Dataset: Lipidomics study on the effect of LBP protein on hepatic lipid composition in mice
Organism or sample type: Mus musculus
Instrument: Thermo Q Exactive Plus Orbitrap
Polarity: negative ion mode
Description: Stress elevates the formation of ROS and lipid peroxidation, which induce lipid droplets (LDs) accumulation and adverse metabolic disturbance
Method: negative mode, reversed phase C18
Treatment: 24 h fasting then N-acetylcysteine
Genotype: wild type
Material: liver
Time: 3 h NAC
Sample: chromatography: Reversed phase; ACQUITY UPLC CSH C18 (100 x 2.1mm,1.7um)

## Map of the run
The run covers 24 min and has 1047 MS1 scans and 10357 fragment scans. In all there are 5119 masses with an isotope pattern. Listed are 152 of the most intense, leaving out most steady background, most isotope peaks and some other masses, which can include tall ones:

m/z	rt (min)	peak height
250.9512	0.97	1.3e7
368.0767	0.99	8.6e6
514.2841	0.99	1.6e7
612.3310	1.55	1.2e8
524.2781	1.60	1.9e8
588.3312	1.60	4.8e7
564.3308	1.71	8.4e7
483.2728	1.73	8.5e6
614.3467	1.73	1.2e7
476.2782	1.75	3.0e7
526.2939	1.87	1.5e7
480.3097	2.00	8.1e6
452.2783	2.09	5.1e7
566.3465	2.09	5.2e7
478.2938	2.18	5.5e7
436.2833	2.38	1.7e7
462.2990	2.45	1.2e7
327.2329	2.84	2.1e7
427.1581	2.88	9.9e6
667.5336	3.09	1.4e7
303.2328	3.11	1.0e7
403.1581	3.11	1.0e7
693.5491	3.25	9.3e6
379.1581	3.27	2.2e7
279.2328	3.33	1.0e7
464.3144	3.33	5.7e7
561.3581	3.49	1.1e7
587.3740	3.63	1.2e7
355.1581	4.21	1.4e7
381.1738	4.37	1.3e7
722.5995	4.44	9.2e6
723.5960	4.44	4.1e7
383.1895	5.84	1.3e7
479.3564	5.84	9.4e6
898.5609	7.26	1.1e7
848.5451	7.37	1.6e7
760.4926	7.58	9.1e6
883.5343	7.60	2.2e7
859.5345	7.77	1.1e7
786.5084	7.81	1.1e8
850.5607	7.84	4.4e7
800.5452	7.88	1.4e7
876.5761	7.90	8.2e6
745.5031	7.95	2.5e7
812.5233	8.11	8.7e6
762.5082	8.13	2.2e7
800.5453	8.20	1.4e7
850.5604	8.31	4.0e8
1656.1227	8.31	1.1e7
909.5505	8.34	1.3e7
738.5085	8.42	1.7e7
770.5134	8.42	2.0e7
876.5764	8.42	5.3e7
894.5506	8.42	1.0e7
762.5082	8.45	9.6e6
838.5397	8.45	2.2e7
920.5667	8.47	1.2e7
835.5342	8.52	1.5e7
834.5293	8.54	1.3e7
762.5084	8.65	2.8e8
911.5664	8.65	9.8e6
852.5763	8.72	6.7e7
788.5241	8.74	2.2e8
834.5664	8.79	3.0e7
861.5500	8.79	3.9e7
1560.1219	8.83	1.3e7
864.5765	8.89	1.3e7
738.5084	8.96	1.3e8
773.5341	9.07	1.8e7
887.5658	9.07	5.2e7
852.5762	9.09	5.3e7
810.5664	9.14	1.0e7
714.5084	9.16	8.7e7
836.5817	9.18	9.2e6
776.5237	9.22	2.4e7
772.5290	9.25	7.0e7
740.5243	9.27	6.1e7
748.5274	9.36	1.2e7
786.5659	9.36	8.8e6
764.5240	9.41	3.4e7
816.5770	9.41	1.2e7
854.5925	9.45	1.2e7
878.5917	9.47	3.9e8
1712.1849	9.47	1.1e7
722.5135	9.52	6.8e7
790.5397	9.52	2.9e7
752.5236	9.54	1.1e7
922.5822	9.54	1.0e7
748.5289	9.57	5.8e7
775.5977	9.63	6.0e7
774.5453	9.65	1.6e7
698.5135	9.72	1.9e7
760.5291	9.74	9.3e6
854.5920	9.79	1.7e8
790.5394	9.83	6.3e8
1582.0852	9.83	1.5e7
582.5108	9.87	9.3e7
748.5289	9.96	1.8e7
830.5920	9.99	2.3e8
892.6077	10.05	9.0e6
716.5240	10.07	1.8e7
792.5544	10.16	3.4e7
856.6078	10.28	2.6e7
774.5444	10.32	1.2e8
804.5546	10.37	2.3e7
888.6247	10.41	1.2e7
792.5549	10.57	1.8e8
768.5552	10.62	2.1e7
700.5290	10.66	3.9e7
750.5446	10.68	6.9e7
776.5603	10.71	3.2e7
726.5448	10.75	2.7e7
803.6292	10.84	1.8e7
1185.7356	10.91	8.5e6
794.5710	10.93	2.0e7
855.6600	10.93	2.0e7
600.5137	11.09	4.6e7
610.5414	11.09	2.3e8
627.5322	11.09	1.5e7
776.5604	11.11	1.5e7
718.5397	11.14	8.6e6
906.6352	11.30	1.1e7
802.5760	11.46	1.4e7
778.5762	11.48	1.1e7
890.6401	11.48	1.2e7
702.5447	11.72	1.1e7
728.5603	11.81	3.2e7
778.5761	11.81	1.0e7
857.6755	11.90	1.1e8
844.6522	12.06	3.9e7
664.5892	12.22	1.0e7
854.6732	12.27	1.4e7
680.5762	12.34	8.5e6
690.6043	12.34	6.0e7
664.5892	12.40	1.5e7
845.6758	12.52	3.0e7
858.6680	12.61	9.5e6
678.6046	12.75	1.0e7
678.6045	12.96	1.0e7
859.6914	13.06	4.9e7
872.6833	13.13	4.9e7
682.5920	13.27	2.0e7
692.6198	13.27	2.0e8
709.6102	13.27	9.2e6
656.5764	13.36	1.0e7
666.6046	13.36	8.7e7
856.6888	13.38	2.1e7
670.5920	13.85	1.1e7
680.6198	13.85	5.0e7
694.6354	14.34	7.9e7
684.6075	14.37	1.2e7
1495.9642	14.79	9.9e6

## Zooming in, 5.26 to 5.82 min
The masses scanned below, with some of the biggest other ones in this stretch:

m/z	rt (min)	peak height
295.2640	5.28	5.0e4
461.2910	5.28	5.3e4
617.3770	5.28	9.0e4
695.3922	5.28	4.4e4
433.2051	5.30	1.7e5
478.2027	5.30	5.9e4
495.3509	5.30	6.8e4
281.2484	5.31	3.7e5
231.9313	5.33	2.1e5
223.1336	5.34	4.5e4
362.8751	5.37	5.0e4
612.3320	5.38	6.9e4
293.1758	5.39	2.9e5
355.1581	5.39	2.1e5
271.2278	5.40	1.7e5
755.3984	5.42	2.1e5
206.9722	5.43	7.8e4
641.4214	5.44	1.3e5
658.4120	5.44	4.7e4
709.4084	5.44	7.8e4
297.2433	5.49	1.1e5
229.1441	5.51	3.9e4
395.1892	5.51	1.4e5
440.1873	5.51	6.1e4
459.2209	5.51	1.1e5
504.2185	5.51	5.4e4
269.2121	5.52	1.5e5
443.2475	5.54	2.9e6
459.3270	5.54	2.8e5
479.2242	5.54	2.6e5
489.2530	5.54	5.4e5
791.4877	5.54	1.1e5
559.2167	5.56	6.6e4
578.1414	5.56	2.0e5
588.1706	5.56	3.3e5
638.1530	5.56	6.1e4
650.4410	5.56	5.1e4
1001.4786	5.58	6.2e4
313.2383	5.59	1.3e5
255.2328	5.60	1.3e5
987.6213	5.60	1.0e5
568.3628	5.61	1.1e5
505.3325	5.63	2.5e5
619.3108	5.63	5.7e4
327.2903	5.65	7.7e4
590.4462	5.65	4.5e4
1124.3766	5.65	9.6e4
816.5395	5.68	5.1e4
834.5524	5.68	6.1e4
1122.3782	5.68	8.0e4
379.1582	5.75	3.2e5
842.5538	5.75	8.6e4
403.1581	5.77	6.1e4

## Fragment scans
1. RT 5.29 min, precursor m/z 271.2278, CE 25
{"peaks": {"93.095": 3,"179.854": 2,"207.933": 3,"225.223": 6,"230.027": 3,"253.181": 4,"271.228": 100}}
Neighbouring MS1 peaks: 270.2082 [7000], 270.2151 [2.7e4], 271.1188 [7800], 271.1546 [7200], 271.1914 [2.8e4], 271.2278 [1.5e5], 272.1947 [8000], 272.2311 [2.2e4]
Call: Tentative composition C16H31O3-.

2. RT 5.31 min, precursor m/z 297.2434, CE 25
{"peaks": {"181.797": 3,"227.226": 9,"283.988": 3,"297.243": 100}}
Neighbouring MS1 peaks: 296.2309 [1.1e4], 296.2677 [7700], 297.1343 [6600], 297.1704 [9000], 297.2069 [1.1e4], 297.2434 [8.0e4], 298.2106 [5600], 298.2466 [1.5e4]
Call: Tentative composition C18H33O3-. A better scan would help confirm this.

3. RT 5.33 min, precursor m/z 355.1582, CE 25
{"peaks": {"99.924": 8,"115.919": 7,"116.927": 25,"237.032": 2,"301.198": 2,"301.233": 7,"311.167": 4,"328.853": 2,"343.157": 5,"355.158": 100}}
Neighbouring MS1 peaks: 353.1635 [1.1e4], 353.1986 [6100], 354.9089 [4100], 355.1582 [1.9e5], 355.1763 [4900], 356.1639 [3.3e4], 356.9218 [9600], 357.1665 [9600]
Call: Reads as iron adduct ion (FeC17H31O4-). Confidence 0.54.

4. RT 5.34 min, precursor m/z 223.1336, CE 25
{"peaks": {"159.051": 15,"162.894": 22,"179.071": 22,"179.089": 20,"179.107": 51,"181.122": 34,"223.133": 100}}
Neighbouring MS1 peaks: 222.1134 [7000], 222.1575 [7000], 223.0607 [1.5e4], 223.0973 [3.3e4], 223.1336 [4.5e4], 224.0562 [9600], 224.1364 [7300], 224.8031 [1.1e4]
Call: Tentative composition C13H19O3-. A better scan would help confirm this. The spectrum may be mixed.

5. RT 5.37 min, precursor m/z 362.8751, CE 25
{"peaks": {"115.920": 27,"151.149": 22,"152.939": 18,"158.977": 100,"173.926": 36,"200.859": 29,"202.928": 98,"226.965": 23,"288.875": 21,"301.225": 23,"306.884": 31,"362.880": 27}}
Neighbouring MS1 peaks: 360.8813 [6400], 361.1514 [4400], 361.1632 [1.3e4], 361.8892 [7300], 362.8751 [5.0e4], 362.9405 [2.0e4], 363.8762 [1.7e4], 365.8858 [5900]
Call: Reads as inorganic or metal-containing ion. Confidence 0.80.

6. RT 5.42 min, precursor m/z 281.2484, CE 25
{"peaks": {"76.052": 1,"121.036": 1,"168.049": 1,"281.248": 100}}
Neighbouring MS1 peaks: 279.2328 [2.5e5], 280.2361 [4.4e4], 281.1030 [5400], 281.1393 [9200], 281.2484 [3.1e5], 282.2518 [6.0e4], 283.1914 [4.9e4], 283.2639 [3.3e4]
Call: Tentative composition C18H33O2-. A better scan would help confirm this.

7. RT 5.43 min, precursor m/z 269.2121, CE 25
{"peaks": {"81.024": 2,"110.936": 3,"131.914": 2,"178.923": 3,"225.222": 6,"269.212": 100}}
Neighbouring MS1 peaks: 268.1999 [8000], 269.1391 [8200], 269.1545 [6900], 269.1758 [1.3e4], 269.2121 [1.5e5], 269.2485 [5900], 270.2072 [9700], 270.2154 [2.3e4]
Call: Tentative composition C16H29O3-.

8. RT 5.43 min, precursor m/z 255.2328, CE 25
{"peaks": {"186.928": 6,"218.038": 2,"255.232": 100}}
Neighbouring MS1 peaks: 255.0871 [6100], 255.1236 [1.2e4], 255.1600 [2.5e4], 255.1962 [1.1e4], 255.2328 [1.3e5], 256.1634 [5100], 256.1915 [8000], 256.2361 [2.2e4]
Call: Reads as inorganic or metal-containing ion. A better scan would help confirm this. Confidence 0.78.

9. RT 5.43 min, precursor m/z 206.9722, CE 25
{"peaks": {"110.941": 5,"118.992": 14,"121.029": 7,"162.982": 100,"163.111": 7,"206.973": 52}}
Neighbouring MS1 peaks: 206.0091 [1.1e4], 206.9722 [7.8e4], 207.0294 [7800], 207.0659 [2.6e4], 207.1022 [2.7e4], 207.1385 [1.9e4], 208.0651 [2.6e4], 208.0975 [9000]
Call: Reads as inorganic or metal-containing ion. A better scan would help confirm this. Confidence 0.78. The spectrum may be mixed.

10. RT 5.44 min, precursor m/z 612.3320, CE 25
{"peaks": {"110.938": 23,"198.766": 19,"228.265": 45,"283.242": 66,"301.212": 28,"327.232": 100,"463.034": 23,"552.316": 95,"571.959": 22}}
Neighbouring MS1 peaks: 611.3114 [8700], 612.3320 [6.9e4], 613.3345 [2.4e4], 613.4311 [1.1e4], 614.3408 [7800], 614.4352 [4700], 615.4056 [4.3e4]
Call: Composition C31H51NO9P-; not identified further. A better scan would help confirm this.

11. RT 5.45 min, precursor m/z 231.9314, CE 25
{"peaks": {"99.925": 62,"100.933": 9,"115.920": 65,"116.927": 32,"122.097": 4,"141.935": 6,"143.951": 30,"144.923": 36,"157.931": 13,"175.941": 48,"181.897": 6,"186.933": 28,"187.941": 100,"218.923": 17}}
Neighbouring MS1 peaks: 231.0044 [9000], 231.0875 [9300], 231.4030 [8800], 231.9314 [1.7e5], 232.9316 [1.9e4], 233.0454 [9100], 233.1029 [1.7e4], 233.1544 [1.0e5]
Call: Reads as inorganic or metal-containing ion. Confidence 0.80.

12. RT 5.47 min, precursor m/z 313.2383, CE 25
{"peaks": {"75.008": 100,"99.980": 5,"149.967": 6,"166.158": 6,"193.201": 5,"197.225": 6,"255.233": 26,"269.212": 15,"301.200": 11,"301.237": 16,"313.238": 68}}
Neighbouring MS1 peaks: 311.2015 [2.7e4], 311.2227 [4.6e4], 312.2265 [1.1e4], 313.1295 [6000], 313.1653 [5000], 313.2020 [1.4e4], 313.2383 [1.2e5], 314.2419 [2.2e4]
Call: Ion C18H33O4-, likely [M-H]- of C18H34O4; structure open.

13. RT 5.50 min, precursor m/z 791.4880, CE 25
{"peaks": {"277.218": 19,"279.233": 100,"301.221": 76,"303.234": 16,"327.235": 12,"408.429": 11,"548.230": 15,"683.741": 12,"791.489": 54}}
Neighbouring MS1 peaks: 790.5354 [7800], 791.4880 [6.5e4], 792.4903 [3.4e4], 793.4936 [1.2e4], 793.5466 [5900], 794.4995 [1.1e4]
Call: Composition C44H72O10P-; not identified further. A better scan would help confirm this.

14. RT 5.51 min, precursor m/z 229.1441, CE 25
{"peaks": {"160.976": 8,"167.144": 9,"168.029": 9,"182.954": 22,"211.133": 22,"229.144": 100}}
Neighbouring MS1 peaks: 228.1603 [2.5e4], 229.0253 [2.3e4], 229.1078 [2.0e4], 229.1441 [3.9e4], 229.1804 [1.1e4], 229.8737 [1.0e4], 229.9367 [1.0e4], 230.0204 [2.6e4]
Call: Tentative composition C12H21O4-. The spectrum may be mixed.

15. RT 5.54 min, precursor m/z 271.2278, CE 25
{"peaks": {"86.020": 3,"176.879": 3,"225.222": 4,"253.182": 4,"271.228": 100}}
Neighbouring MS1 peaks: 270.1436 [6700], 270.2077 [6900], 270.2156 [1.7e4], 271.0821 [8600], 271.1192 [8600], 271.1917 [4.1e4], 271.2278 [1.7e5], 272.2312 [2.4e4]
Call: Tentative composition C16H31O3-.

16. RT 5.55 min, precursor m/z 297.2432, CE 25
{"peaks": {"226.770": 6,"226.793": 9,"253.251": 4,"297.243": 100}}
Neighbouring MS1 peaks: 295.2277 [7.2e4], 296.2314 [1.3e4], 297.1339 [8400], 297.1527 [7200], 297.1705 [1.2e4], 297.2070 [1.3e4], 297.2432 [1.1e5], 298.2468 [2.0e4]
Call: Tentative composition C18H33O3-. A better scan would help confirm this.

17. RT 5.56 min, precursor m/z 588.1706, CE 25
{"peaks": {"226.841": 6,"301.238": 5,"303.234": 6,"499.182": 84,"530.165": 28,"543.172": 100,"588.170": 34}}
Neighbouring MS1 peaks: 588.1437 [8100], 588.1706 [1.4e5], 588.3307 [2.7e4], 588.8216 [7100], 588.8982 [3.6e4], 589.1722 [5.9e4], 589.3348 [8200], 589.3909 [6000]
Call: Tentative formulas, best first: C21H35NO16P-, score 0.81. Under C21H35NO16P-: peaks explained: 530.165 C19H33NO14P-, 301.238 C17H33O4-. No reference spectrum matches.

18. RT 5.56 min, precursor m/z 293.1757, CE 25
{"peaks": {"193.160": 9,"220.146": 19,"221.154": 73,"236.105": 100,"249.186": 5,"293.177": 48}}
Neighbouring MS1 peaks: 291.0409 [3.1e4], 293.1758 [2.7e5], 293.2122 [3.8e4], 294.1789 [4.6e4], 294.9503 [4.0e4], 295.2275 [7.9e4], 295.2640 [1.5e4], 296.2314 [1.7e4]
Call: Composition C17H25O4-; not identified further. Confidence 1.00.
Assigned peaks:
193.160 = C13H21O-
220.146 = C14H20O2-•
221.154 = C14H21O2- loss of C3H4O2
236.105 = C13H16O4-•
249.186 = C16H25O2- loss of CO2
293.177 = C17H25O4- precursor

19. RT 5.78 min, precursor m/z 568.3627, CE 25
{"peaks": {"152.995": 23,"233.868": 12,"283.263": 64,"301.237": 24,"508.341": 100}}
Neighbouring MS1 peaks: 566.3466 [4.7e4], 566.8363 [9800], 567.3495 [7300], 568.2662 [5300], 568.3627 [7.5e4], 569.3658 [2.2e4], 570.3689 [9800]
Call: [M+HCOO]- of LPC 18:0, C26H54NO7P (rule-based lipid annotation).
Assigned peaks:
152.995 = C3H6O5P-
283.263 = C18H35O2-
301.237 = C17H33O4-
508.341 = C25H51NO7P- loss of C2H4O2

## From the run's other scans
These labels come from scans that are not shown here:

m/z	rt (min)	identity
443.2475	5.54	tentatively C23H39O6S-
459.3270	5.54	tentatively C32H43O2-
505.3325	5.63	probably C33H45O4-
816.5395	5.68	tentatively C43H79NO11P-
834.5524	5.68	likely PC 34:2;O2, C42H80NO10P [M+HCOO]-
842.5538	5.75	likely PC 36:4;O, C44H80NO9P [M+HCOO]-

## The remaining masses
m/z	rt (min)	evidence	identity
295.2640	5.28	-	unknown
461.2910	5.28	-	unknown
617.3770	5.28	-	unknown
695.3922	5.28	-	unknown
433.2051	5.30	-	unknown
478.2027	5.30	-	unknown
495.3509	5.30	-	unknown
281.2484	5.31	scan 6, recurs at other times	tentatively C18H33O2- (perhaps background, or a peak's tail)
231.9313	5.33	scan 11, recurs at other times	probably an inorganic or metal-containing ion (perhaps background, or a peak's tail)
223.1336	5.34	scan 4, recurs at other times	tentatively C13H19O3- (the spectrum may be mixed) (perhaps background, or a peak's tail)
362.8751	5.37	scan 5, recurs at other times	probably an inorganic or metal-containing ion (perhaps background, or a peak's tail)
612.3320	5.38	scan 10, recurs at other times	probably C31H51NO9P- (perhaps background, or a peak's tail)
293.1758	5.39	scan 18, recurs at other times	C17H25O4- (perhaps background, or a peak's tail)
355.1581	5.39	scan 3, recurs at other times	probably an iron adduct ion (perhaps background, or a peak's tail)
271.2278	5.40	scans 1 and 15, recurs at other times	tentatively C16H31O3- (perhaps background, or a peak's tail)
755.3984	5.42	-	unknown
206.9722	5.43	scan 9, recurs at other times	probably an inorganic or metal-containing ion (perhaps background, or a peak's tail)
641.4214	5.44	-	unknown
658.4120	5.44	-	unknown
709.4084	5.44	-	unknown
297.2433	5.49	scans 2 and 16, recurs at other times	tentatively C18H33O3- (perhaps background, or a peak's tail)
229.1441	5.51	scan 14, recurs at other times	tentatively C12H21O4- (the spectrum may be mixed) (perhaps background, or a peak's tail)
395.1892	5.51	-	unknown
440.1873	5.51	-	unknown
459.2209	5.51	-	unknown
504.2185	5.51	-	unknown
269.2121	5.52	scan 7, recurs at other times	tentatively C16H29O3- (perhaps background, or a peak's tail)
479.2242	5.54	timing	probably [M+Cl]- of the molecule that gives 443.2475 (tentatively C23H40O6S)
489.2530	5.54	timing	probably [M+HCOO]- of the molecule that gives 443.2475 (tentatively C23H40O6S)
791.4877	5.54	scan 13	probably C44H72O10P-
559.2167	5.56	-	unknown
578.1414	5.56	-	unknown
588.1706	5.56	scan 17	unknown
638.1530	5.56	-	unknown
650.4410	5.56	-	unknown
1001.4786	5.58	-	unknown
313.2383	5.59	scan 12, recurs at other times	probably C18H34O4 [M-H]- (perhaps background, or a peak's tail)
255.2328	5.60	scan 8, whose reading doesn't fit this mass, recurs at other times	unknown (perhaps background, or a peak's tail)
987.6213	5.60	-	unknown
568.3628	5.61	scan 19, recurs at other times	LPC 18:0, C26H54NO7P [M+HCOO]- (perhaps background, or a peak's tail)
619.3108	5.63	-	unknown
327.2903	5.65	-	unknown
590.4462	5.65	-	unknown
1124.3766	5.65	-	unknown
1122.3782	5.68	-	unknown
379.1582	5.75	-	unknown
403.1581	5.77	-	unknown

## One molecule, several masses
- At 5.54 min, 3 masses probably come from one molecule, C23H40O6S: 443.2475 [M-H]-, 489.2530 [M+HCOO]- and 479.2242 [M+Cl]-.